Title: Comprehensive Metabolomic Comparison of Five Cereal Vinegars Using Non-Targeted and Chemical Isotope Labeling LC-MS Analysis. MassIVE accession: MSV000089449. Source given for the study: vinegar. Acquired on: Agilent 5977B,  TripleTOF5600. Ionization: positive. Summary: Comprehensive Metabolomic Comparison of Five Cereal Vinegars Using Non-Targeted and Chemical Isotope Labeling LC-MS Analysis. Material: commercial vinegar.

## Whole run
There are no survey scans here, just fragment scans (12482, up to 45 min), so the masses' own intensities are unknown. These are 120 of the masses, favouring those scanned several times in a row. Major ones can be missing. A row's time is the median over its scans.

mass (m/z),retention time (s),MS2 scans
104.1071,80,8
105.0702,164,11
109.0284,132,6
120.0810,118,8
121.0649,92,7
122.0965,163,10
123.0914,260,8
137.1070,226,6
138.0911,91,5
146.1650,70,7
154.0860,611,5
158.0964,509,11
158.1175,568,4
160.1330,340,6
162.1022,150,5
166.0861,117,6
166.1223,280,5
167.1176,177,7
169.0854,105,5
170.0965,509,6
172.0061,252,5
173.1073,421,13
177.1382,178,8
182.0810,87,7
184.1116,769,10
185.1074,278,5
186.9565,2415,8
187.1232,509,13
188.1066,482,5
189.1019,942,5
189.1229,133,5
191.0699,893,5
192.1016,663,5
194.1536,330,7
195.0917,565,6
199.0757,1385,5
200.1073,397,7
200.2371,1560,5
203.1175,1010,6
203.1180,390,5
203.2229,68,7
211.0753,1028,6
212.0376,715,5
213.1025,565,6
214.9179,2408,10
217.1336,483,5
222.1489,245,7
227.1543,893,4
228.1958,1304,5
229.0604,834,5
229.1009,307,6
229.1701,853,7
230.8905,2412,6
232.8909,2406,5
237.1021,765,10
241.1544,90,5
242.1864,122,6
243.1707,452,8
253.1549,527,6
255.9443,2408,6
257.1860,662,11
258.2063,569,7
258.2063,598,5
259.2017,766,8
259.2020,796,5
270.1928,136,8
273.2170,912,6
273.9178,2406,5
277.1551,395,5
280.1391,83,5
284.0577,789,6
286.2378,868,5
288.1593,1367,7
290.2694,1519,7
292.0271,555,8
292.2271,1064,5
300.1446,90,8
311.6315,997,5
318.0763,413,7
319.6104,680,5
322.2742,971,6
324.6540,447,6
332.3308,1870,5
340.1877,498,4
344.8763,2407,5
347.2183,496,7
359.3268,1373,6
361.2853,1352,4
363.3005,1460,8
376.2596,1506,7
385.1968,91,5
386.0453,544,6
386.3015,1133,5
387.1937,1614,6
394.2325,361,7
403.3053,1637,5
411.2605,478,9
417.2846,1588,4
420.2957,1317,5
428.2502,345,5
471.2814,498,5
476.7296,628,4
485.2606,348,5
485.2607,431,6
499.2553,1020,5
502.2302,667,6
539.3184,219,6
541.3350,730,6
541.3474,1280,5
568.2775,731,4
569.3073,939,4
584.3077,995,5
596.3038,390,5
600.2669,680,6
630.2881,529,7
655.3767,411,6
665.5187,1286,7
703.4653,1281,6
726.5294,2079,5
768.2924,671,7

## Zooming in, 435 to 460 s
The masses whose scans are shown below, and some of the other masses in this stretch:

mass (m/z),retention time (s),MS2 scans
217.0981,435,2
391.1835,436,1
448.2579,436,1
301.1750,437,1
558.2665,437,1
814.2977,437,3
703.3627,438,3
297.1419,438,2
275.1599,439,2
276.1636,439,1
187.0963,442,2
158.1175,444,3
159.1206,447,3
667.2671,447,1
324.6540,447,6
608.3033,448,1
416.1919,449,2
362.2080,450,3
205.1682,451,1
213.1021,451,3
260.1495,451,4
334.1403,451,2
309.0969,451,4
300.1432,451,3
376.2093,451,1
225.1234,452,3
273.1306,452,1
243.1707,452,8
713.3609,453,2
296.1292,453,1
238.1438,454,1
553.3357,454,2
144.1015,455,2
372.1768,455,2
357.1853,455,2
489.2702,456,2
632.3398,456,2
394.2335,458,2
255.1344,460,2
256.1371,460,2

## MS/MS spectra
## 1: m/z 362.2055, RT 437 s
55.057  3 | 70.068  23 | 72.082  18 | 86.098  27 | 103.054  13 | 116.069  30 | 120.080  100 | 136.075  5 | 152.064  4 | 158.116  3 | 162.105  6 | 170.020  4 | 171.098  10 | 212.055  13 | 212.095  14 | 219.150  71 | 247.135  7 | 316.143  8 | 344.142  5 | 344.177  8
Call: Tentatively Phe-Val-Pro, CC(C)C(NC(=O)C(N)Cc1ccccc1)C(=O)N1CCCC1C(=O)O or a related isomer (C19H27N3O4, [M+H]+). (p = 0.61). Likely class: Carboxylic acids and derivatives.
Annotated peaks:
- 72.082 C4H10N+
- 103.054 C8H7+
- 120.080 C8H10N+
- 136.075 C8H10NO+
- 212.095 C13H12N2O+•
- 219.150 C13H19N2O+ (loss of C6H9NO3)
- 247.135 C15H19O3+ (loss of C4H9N3O)

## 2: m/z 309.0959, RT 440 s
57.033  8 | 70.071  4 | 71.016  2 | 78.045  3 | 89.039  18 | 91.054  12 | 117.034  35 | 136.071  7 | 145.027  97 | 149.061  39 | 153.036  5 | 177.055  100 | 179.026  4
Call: Likely formula C15H16O7 ([M+H]+, ion C15H17O7+). (p = 0.86). Likely class: Cinnamic acids and derivatives.
Annotated peaks:
- 57.033 C3H5O+
- 89.039 C7H5+
- 91.054 C7H7+
- 117.034 C8H5O+ (loss of C7H12O6)
- 149.061 C9H9O2+ (loss of C6H8O5)
- 177.055 C10H9O3+ (loss of C5H8O4)

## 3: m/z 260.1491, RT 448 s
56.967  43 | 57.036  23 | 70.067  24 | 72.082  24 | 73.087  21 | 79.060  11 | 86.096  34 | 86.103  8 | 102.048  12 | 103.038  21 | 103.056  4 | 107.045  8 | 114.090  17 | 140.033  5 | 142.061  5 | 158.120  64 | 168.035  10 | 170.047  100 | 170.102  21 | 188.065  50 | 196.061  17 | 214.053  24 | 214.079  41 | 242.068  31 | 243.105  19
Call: Ion formula probably C12H22NO5+. Some main peaks are unassigned, so the spectrum may be mixed.

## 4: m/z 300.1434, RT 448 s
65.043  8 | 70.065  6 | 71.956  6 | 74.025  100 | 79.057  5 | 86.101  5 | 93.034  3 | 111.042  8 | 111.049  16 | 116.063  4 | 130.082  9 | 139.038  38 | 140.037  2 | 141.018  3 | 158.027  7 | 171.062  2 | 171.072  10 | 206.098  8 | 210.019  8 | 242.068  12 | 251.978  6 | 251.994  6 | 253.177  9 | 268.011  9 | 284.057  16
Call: Ion formula probably C14H22NO6+. (p = 0.54).
Annotated peaks:
- 70.065 C4H8N+
- 74.025 C2H4NO2+
- 139.038 C7H7O3+ (loss of C7H15NO3)
- 242.068 C10H12NO6+ (loss of C4H10)

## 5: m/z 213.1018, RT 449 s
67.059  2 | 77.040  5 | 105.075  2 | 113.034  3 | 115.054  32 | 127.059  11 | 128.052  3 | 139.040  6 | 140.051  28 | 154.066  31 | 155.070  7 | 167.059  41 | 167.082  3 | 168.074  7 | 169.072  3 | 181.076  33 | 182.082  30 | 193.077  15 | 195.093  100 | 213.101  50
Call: Likely formula C13H12N2O ([M+H]+, ion C13H13N2O+). A better scan would help confirm this. (p = 0.93).
Chance of each structure for C13H12N2O [M+H]+:
- Cordysinin C, CC(O)c1nccc2c1[nH]c1ccccc12 (44%)
- 2-(9H-beta-Carbolin-1-yl)ethanol, OCCc1nccc2c1[nH]c1ccccc12 (7%)
- 2-(1H-perimidin-2-yl)ethanol, OCCC1=Nc2cccc3cccc(c23)N1 (5%)
- 1-(1H-perimidin-2-yl)ethanol, CC(O)C1=Nc2cccc3cccc(c23)N1 (4%)
- not listed (40%)
Annotated peaks:
- 115.054 C9H7+ (loss of C4H6N2O)
- 154.066 C11H8N+ (loss of C2H5NO)
- 181.076 C12H9N2+ (loss of CH4O)
- 195.093 C13H11N2+ (loss of H2O)
- 213.101 precursor

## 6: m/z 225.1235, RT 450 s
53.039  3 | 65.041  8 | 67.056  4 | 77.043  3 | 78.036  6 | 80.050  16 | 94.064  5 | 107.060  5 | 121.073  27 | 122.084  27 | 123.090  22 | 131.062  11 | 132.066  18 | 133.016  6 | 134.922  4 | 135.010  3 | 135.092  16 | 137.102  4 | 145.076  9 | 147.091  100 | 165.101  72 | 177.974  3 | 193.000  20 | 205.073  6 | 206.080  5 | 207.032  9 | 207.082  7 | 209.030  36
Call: Small ions: 132.066 C5H10NO3+, 80.050 C5H6N+. No confident formula. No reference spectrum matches.

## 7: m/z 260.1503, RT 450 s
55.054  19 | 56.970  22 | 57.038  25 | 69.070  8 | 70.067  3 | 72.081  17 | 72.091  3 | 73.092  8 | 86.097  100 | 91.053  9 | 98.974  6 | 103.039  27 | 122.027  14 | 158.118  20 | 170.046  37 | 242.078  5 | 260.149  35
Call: Small ions: 103.039 C4H7O3+, 86.097 C5H12N+, 72.081 C4H10N+, 69.070 C5H9+, 55.054 C4H7+. No confident formula. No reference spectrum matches.

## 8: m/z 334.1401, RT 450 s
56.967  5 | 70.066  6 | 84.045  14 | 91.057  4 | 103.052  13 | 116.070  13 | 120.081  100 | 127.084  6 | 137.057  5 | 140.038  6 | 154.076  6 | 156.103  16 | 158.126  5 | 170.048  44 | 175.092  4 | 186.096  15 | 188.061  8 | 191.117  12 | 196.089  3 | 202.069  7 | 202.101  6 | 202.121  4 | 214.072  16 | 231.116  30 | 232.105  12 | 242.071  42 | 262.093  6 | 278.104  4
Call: Likely formula C16H21N3O6 ([M+H-H2O]+, ion C16H20N3O5+). A better scan would help confirm this. (p = 0.87).
Chance of each structure for C16H21N3O6 [M+H-H2O]+:
- Glu-Phe-Gly, NC(CCC(=O)O)C(=O)NC(Cc1ccccc1)C(=O)NCC(=O)O (45%)
- not listed (55%)
Annotated peaks:
- 70.066 C4H8N+
- 84.045 C4H6NO+
- 116.070 C5H10NO2+
- 120.081 C8H10N+
- 156.103 C8H14NO2+ (loss of C8H6N2O3)
- 170.048 C10H6N2O+•
- 214.072 C9H12NO5+ (loss of C7H8N2)
- 242.071 C13H10N2O3+•
- 278.104 C14H16NO5+ (loss of C2H4N2)

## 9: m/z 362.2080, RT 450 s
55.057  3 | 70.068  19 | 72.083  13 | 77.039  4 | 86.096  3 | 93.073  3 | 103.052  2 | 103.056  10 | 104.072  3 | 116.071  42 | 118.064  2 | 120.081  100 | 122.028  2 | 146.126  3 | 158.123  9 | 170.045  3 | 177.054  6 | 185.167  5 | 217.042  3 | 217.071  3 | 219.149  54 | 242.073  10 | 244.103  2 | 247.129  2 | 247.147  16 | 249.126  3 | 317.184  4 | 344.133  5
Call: Small ions: 120.081 C8H10N+, 116.071 C5H10NO2+. Formula candidates: C17H33NO5P+, score 0.26. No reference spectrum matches.

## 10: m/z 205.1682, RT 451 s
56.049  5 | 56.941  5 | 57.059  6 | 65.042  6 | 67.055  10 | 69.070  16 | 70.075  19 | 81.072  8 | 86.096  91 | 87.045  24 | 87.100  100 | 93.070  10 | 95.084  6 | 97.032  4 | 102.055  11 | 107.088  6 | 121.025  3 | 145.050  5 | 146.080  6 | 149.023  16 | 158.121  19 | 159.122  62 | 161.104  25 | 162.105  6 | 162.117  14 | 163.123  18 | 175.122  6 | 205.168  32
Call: Small ions: 93.070 C7H9+, 86.096 C5H12N+, 69.070 C5H9+, 67.055 C5H7+. No confident formula. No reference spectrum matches.

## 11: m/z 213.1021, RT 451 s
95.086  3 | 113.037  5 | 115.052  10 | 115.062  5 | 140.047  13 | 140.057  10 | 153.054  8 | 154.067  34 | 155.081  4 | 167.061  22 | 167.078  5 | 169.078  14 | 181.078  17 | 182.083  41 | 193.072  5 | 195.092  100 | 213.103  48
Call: Likely formula C13H12N2O ([M+H]+, ion C13H13N2O+). A better scan would help confirm this. (p = 0.93).
Chance of each structure for C13H12N2O [M+H]+:
- Cordysinin C, CC(O)c1nccc2c1[nH]c1ccccc12 (44%)
- 2-(9H-beta-Carbolin-1-yl)ethanol, OCCc1nccc2c1[nH]c1ccccc12 (7%)
- 2-(1H-perimidin-2-yl)ethanol, OCCC1=Nc2cccc3cccc(c23)N1 (5%)
- 1-(1H-perimidin-2-yl)ethanol, CC(O)C1=Nc2cccc3cccc(c23)N1 (4%)
- not listed (40%)
Annotated peaks:
- 154.067 C11H8N+ (loss of C2H5NO)
- 167.061 C11H7N2+ (loss of C2H6O)
- 181.078 C12H9N2+ (loss of CH4O)
- 195.092 C13H11N2+ (loss of H2O)
- 213.103 precursor

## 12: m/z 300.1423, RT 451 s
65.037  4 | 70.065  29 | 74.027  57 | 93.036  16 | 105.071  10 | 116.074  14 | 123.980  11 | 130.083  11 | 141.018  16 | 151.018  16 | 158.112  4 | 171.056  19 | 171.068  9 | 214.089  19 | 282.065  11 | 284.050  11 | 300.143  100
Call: Small ions: 105.071 C8H9+, 70.065 C4H8N+. No confident formula. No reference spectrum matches.

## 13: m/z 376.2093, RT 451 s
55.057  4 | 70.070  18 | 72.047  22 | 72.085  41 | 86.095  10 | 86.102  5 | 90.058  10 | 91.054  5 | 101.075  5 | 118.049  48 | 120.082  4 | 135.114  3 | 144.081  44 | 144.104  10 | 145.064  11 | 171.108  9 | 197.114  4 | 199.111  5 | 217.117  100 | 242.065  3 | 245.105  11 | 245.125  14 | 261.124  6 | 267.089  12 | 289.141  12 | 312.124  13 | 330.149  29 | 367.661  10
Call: Small ions: 144.081 C10H10N+, 118.049 C4H8NO3+, 91.054 C7H7+. No confident formula. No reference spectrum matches.

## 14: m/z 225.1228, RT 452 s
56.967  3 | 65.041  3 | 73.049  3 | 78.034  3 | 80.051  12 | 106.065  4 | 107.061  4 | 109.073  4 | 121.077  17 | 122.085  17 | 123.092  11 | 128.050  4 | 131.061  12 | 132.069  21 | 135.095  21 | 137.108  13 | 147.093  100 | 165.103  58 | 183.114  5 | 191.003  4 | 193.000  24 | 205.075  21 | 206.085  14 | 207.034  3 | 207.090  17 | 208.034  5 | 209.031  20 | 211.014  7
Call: Likely formula C11H16N2O3 ([M+H]+, ion C11H17N2O3+). (p = 0.97). Likely class: Diazines.
Annotated peaks:
- 106.065 C7H8N+ (loss of C4H9NO3)
- 107.061 C6H7N2+ (loss of C5H10O3)
- 121.077 C7H9N2+ (loss of C4H8O3)
- 122.085 C7H10N2+•
- 123.092 C7H11N2+ (loss of C4H6O3)
- 131.061 C8H7N2+
- 132.069 C8H8N2+•
- 137.108 C8H13N2+ (loss of C3H4O3)
- 147.093 C9H11N2+ (loss of C2H6O3)
- 165.103 C9H13N2O+ (loss of C2H4O2)
- 183.114 C9H15N2O2+ (loss of C2H2O)
- 207.090 C11H13NO3+•

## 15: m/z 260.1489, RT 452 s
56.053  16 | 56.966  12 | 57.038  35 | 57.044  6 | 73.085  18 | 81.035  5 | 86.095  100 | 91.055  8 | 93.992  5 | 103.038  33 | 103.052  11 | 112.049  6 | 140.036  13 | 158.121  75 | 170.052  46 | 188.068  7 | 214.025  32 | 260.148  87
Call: Small ions: 91.055 C7H7+, 57.044 C2H5N2+. No confident formula. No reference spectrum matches.

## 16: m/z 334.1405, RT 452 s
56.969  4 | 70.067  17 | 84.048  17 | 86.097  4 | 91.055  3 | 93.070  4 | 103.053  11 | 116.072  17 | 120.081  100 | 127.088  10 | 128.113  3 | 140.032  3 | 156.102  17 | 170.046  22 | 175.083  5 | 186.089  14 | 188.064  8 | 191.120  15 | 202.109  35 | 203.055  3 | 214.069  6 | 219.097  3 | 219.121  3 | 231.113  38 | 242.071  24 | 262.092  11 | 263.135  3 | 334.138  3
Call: Likely formula C16H21N3O6 ([M+H-H2O]+, ion C16H20N3O5+). A better scan would help confirm this. (p = 0.87).
Chance of each structure for C16H21N3O6 [M+H-H2O]+:
- Glu-Phe-Gly, NC(CCC(=O)O)C(=O)NC(Cc1ccccc1)C(=O)NCC(=O)O (45%)
- not listed (55%)
Annotated peaks:
- 103.053 C8H7+
- 116.072 C5H10NO2+
- 120.081 C8H10N+
- 127.088 C6H11N2O+
- 156.102 C8H14NO2+ (loss of C8H6N2O3)
- 170.046 C7H8NO4+ (loss of C9H12N2O)
- 202.109 C9H16NO4+ (loss of C7H4N2O)
- 231.113 C13H15N2O2+ (loss of C3H5NO3)
- 242.071 C13H10N2O3+•
- 334.138 precursor

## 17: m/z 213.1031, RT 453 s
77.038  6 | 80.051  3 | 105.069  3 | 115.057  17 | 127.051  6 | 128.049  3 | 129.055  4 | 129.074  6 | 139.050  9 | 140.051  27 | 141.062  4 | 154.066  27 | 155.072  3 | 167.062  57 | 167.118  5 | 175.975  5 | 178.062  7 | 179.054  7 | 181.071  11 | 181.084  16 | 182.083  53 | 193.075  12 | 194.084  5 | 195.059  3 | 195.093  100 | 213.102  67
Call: The ion is C13H13N2O+. A better scan would help confirm this.

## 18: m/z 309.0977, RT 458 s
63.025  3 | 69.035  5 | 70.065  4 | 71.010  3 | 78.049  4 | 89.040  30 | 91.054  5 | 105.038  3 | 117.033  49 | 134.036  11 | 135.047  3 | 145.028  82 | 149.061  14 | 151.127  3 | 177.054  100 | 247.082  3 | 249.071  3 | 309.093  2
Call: The ion is C15H17O7+. (p = 0.98).
Annotated peaks:
- 69.035 C4H5O+
- 89.040 C7H5+
- 91.054 C7H7+
- 117.033 C8H5O+ (loss of C7H12O6)
- 134.036 C8H6O2+•
- 145.028 C9H5O2+ (loss of C6H12O5)
- 149.061 C9H9O2+ (loss of C6H8O5)
- 177.054 C10H9O3+ (loss of C5H8O4)

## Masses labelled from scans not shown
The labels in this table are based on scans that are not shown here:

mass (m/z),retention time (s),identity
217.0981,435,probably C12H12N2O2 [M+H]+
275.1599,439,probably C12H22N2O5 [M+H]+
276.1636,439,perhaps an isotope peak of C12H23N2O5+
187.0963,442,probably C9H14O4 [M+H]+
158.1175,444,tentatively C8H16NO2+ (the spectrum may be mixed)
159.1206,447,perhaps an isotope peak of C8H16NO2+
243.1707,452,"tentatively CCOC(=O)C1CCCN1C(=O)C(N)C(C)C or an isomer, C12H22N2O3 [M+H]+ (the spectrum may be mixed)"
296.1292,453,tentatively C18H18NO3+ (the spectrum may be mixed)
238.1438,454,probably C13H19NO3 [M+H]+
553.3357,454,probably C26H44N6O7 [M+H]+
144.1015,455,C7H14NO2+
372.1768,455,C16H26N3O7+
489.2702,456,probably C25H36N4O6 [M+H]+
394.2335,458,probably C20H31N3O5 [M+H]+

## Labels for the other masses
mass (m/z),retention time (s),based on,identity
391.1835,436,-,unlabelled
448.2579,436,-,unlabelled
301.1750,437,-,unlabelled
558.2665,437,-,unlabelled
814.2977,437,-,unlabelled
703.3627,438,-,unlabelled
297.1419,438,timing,probably [M+Na]+ of the molecule that gives 275.1599 (C12H22N2O5)
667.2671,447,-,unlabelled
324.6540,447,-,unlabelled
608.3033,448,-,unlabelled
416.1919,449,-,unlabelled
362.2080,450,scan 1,"tentatively Phe-Val-Pro or an isomer, C19H27N3O4 [M+H]+"
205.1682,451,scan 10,unlabelled
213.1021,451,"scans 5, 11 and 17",probably C13H12N2O [M+H]+
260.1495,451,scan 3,tentatively C12H22NO5+ (the spectrum may be mixed)
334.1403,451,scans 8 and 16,probably C16H21N3O6 [M+H-H2O]+
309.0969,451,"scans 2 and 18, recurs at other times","probably C15H16O7 [M+H]+ (perhaps background, or a peak's tail)"
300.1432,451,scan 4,tentatively C14H22NO6+
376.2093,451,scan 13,unlabelled
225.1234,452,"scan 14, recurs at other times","probably C11H16N2O3 [M+H]+ (perhaps background, or a peak's tail)"
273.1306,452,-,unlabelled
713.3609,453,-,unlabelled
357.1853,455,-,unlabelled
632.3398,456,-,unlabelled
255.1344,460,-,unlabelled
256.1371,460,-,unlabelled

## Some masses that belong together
- At 439 s, 2 masses probably come from one molecule, C12H22N2O5: 275.1599 [M+H]+ and 297.1419 [M+Na]+.